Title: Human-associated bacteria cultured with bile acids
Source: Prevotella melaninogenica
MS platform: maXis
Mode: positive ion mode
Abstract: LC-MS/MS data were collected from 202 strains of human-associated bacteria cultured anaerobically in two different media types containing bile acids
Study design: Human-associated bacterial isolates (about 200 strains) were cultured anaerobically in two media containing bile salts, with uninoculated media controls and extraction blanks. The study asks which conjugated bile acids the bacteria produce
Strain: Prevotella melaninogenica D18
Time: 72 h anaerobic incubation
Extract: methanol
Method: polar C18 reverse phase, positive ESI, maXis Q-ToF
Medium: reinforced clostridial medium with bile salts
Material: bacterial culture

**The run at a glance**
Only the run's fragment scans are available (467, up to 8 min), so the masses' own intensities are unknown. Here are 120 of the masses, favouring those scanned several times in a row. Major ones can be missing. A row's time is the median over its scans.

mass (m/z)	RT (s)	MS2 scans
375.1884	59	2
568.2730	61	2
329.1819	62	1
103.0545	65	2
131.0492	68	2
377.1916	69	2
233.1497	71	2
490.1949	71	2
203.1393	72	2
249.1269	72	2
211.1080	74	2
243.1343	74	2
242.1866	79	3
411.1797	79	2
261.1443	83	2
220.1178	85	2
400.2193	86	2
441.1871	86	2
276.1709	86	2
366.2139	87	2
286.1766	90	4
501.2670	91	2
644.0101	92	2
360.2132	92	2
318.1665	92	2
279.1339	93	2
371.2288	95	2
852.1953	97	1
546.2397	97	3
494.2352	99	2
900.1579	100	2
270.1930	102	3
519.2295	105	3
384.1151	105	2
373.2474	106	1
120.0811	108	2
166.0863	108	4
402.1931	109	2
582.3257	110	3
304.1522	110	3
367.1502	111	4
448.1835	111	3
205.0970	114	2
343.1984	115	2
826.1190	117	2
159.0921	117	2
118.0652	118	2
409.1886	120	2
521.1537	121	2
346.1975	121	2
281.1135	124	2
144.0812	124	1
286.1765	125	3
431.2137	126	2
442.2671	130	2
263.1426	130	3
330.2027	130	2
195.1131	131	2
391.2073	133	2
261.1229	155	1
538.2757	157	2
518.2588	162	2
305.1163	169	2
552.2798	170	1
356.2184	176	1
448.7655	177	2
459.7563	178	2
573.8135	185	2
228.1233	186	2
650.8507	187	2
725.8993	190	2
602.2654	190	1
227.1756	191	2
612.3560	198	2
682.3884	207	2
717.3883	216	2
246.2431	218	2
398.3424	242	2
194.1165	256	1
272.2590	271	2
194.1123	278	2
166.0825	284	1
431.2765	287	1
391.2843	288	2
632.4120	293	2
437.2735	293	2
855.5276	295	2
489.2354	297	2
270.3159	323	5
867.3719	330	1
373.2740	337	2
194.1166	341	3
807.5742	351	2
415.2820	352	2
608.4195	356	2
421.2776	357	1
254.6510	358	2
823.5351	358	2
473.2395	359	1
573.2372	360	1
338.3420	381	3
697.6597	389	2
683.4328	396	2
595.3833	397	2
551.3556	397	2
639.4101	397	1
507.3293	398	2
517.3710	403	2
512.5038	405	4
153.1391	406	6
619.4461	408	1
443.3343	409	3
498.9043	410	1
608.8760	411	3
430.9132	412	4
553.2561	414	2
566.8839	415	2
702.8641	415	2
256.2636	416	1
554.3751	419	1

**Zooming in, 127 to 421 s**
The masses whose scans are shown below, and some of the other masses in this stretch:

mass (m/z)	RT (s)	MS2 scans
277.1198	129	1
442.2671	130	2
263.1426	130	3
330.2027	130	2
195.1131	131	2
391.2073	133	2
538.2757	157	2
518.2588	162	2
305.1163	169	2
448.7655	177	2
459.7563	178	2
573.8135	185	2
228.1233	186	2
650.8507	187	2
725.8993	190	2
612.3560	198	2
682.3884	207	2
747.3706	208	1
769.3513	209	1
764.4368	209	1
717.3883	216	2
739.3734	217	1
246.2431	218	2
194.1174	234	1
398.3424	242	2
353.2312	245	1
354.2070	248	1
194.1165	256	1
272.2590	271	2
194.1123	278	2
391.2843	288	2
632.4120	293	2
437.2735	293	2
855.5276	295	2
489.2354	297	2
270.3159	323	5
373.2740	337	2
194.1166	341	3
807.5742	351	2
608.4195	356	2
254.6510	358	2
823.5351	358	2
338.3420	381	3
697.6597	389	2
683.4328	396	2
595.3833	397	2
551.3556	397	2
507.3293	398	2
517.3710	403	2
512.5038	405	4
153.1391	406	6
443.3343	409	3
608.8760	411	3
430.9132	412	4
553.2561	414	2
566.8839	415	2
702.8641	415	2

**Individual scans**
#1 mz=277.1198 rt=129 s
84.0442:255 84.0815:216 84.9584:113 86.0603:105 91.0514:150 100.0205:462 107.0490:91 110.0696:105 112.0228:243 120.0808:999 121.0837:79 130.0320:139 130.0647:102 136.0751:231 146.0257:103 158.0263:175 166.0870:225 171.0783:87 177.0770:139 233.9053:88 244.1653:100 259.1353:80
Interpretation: Ion C14H17N2O4+, likely [M+H]+ of C14H16N2O4; structure open. A better scan would help confirm this. Estimated probability 0.76.
Peak assignments: 166.0870: C9H12NO2+; 136.0751: C8H10NO+; 130.0647: C9H8N+; 120.0808: C8H10N+; 107.0490: C7H7O+; 86.0603: C4H8NO+; 84.0815: C5H10N+; 84.0442: C4H6NO+

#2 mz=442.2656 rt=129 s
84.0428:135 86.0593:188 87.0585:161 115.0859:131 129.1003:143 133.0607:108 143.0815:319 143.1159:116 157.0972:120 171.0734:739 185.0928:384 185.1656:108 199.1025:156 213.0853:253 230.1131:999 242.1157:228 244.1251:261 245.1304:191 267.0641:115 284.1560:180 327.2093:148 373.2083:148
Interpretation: Tentative composition C20H36N5O6+. Estimated probability 0.57.
Peak assignments: 373.2083: C16H29N4O6+ (C4H7N lost); 284.1560: C8H22N5O6+; 244.1251: C5H18N5O6+; 230.1131: C9H16N3O4+; 213.0853: C7H11N5O3+•; 185.1656: C10H21N2O+; 185.0928: C8H13N2O3+; 157.0972: C7H13N2O2+; 143.0815: C6H11N2O2+; 133.0607: C4H9N2O3+; 115.0859: C5H11N2O+; 86.0593: C4H8NO+

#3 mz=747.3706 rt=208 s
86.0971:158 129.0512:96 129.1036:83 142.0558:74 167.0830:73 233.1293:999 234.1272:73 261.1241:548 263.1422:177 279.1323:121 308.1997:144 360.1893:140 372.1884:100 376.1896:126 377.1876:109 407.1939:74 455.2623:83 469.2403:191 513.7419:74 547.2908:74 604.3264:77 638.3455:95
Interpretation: Ion C39H51N6O9+, likely [M+H]+ of C39H50N6O9; structure open. A better scan would help confirm this. Estimated probability 0.85.
Peak assignments: 638.3455: C35H48N3O8+; 407.1939: C19H27N4O6+; 377.1876: C23H25N2O3+; 372.1884: C15H26N5O6+; 261.1241: C14H17N2O3+; 234.1272: C17H16N+; 233.1293: C13H17N2O2+; 86.0971: C5H12N+

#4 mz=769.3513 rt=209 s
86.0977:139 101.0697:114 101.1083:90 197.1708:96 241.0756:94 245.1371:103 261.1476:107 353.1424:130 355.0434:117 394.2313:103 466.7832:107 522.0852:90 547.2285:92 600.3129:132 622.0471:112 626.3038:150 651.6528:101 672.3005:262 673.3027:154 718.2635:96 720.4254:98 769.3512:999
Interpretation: Appears at about the same time as scan 3, and the two masses fit one molecule, C39H50N6O9, as [M+H]+ there and [M+Na]+ here. That would make the ion C39H50N6NaO9+.
Peak assignments: 769.3512: precursor; 626.3038: C31H45N3NaO9+; 241.0756: C17H9N2+; 101.1083: C5H13N2+

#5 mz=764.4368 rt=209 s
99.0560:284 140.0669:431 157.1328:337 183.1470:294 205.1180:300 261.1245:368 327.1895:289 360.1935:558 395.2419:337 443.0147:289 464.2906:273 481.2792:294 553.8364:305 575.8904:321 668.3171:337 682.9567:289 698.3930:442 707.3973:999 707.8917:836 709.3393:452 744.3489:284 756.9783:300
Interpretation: Small ions: 99.0560 C4H7N2O+. No formula scored well. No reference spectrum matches.

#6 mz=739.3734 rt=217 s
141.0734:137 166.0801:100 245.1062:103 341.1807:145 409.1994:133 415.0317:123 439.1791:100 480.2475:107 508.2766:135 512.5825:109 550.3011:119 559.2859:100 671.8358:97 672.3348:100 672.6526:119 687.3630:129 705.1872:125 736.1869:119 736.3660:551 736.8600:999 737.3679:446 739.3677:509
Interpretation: No formula scored well. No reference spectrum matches.

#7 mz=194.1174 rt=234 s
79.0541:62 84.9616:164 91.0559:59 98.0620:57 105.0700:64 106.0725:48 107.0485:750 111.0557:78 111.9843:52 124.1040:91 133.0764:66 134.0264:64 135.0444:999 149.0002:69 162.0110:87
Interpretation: The ion is C11H16NO2+. A better scan would help confirm this. Estimated probability 0.98.
Peak assignments: 135.0444: C8H7O2+ (C3H9N lost); 107.0485: C7H7O+ (C4H9NO lost); 105.0700: C8H9+ (C3H7NO2 lost); 79.0541: C6H7+
Candidates for C11H16NO2 [M]+, with the chance of each: (4-carboxyphenyl)methyl-trimethylazanium, C[N+](C)(C)Cc1ccc(C(=O)O)cc1, p=24%; something else, p=76%

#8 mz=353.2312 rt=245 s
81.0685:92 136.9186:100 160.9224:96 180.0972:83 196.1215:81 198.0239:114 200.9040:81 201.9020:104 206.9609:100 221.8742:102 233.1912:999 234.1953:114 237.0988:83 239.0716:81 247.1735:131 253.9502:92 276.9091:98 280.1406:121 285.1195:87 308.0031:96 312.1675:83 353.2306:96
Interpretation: Tentative composition C20H33O5+. A better scan would help confirm this. Estimated probability 0.87.
Peak assignments: 353.2306: precursor; 233.1912: C16H25O+

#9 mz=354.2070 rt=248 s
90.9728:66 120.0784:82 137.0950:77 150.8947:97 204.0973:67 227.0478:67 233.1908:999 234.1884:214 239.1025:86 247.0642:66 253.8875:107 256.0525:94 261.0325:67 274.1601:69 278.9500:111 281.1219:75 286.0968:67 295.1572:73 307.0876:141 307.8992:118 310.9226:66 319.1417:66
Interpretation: Tentative composition C22H28NO3+. Estimated probability 0.71.
Peak assignments: 274.1601: C20H20N+; 233.1908: C16H25O+

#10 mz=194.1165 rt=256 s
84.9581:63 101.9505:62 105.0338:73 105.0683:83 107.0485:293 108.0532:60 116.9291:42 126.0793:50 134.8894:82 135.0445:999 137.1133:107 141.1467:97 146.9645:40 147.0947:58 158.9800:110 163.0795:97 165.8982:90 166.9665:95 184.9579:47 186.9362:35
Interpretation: The ion is C11H16NO2+. A better scan would help confirm this. Estimated probability 0.95.
Peak assignments: 135.0445: C8H7O2+ (C3H9N lost); 107.0485: C7H7O+ (C4H9NO lost); 105.0338: C7H5O+ (C4H11NO lost)
Candidates for C11H16NO2 [M]+, with the chance of each: (4-carboxyphenyl)methyl-trimethylazanium, C[N+](C)(C)Cc1ccc(C(=O)O)cc1, p=24%; something else, p=76%

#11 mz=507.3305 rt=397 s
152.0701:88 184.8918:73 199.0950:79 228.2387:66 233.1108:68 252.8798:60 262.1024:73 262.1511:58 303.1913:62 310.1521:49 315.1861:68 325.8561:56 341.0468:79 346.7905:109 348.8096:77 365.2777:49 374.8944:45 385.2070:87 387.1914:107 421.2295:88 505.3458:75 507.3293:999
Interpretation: Tentative composition C29H47O7+. A better scan would help confirm this.

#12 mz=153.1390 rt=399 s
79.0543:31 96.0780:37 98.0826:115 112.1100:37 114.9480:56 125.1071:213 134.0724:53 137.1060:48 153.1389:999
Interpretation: The ion is C9H17N2+.

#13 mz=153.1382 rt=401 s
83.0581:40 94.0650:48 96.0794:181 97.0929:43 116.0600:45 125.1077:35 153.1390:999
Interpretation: Tentative composition C9H17N2+.

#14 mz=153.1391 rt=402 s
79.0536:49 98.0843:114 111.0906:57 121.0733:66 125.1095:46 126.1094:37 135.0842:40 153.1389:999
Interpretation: Tentative composition C9H17N2+.

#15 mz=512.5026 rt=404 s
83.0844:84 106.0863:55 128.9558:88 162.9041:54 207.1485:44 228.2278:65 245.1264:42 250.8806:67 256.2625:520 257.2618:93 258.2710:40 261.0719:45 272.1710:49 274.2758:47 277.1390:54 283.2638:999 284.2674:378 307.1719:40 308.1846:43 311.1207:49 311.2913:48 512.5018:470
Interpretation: The ion is C32H66NO3+. A better scan would help confirm this. Estimated probability 0.96.
Peak assignments: 512.5018: precursor; 283.2638: C18H35O2+; 274.2758: C16H36NO2+; 256.2625: C16H34NO+; 106.0863: C4H12NO2+

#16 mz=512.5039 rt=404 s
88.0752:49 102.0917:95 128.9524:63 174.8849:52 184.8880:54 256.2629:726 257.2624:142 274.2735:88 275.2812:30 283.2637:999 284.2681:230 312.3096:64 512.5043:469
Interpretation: The ion is C32H66NO3+. A better scan would help confirm this. Estimated probability 0.94.
Peak assignments: 512.5043: precursor; 283.2637: C18H35O2+; 274.2735: C16H36NO2+; 256.2629: C16H34NO+; 102.0917: C5H12NO+; 88.0752: C4H10NO+

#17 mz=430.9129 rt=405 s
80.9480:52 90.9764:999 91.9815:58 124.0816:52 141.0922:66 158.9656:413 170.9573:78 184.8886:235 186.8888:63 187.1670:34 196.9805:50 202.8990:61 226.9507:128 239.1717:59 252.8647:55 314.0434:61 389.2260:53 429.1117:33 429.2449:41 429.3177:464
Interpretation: Likely salt cluster ion. Estimated probability 0.84.

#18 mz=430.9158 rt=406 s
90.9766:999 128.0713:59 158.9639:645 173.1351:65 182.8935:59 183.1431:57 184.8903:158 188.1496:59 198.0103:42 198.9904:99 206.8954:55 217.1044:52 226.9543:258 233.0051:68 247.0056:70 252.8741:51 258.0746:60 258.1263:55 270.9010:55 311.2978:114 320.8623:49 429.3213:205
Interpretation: Likely salt cluster ion. Estimated probability 0.84.

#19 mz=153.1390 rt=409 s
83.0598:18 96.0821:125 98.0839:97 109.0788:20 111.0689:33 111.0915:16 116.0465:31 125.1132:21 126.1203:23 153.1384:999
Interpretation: The ion is C9H17N2+. A better scan would help confirm this.

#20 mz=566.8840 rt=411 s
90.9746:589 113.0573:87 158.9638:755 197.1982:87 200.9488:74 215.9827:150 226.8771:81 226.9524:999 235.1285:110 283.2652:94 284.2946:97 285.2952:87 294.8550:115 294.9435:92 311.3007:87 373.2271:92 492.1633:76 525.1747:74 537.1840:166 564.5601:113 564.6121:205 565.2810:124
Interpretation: Likely salt cluster ion. A better scan would help confirm this. Estimated probability 0.67.

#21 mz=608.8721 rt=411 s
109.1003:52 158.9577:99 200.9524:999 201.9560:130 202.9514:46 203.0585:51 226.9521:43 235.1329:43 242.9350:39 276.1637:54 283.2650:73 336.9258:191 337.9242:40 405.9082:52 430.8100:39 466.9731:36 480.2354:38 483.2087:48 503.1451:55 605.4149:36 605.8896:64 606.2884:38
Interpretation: Likely inorganic or metal-containing ion. Estimated probability 0.80.

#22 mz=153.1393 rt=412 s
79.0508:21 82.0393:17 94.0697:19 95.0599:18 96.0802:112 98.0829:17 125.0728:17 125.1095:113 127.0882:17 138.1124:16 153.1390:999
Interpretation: The ion is C9H17N2+. A better scan would help confirm this.

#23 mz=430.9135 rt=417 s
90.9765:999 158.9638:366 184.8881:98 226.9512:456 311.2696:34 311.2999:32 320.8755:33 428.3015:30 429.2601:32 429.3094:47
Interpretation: Likely salt cluster ion. Estimated probability 0.80.

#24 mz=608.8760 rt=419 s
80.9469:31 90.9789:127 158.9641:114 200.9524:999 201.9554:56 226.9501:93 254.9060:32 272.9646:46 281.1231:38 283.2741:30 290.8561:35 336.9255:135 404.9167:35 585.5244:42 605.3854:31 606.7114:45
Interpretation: Likely inorganic or metal-containing ion. Estimated probability 0.80.

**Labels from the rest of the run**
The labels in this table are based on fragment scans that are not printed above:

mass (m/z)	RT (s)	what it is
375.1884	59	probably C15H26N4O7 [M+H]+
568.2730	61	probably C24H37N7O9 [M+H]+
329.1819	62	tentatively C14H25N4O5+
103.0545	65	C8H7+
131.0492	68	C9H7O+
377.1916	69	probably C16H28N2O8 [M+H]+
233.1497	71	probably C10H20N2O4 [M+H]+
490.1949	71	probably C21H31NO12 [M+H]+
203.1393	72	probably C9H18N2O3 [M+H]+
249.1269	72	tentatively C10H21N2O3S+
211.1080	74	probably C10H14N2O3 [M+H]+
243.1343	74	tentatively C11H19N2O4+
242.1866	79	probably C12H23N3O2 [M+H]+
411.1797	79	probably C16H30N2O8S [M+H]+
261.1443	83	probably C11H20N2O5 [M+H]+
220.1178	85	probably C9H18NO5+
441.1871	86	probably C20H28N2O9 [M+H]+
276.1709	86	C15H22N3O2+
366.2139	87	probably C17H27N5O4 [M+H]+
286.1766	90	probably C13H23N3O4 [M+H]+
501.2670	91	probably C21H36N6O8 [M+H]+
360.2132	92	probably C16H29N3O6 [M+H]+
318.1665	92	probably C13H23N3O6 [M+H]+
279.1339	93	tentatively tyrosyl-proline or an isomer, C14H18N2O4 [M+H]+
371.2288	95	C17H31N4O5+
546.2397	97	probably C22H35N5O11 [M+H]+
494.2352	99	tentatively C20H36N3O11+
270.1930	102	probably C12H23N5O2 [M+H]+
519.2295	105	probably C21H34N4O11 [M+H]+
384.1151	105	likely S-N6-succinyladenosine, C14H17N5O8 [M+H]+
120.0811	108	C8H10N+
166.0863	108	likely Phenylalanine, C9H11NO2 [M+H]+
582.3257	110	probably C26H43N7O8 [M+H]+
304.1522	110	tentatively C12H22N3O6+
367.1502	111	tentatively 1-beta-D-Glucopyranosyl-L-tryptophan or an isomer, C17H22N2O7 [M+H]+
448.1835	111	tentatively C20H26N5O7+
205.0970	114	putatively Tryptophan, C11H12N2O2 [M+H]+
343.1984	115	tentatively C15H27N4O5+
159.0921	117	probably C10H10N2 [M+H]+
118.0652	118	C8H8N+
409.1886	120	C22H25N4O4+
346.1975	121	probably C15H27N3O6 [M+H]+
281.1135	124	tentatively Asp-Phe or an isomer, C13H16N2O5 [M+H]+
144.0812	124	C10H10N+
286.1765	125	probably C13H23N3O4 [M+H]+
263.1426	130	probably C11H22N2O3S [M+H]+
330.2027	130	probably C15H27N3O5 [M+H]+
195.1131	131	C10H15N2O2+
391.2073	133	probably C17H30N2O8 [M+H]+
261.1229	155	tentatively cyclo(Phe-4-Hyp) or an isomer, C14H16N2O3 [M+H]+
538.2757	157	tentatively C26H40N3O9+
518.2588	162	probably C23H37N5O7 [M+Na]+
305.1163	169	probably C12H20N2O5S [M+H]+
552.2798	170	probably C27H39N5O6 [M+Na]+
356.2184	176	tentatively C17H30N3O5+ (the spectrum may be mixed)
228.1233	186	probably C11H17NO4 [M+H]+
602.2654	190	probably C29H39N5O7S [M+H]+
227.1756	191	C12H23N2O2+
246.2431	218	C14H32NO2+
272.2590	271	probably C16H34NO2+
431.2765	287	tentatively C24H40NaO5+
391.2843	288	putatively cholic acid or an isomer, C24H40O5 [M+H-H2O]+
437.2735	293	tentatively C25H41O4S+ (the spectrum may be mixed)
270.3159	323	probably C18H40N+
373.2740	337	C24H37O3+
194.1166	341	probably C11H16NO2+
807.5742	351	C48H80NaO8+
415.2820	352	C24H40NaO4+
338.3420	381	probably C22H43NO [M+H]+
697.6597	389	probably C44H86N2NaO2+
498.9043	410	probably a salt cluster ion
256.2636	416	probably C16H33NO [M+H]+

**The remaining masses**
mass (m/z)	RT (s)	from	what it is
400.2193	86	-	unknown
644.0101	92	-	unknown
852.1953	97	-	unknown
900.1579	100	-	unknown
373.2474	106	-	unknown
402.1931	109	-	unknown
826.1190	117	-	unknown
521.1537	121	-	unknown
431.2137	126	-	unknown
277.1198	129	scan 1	probably C14H16N2O4 [M+H]+
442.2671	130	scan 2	tentatively C20H36N5O6+
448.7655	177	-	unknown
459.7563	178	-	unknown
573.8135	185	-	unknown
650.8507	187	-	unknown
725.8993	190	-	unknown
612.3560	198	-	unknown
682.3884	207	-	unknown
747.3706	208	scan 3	probably C39H50N6O9 [M+H]+
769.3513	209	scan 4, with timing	probably [M+Na]+ of the molecule that gives 747.3706 (C39H50N6O9)
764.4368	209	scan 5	unknown
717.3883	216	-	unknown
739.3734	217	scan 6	unknown
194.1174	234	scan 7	probably C11H16NO2+
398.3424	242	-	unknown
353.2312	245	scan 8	tentatively C20H33O5+
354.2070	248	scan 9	tentatively C22H28NO3+
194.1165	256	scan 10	probably C11H16NO2+
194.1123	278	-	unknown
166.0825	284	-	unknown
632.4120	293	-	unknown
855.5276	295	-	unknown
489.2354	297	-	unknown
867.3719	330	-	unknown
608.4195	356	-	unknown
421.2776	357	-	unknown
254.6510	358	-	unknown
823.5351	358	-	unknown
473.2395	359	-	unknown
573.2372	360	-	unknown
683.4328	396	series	probably a PEG-type polymer or detergent, one of a series 44.026 Da apart in neutral mass
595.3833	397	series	probably a PEG-type polymer or detergent, one of a series 44.026 Da apart in neutral mass
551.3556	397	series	probably a PEG-type polymer or detergent, one of a series 44.026 Da apart in neutral mass
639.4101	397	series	probably a PEG-type polymer or detergent, one of a series 44.026 Da apart in neutral mass
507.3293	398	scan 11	tentatively C29H47O7+, in a PEG-type series, so probably a contaminant
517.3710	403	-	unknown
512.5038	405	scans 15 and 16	probably C32H66NO3+
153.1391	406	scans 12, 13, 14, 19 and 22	probably C9H17N2+
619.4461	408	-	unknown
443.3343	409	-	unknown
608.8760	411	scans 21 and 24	probably an inorganic or metal-containing ion
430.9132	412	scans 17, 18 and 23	probably a salt cluster ion
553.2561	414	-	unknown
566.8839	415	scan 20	probably a salt cluster ion
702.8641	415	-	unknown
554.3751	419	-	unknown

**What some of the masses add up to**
- At 208 s, 2 masses probably come from one molecule, C39H50N6O9: 747.3706 [M+H]+ and 769.3513 [M+Na]+.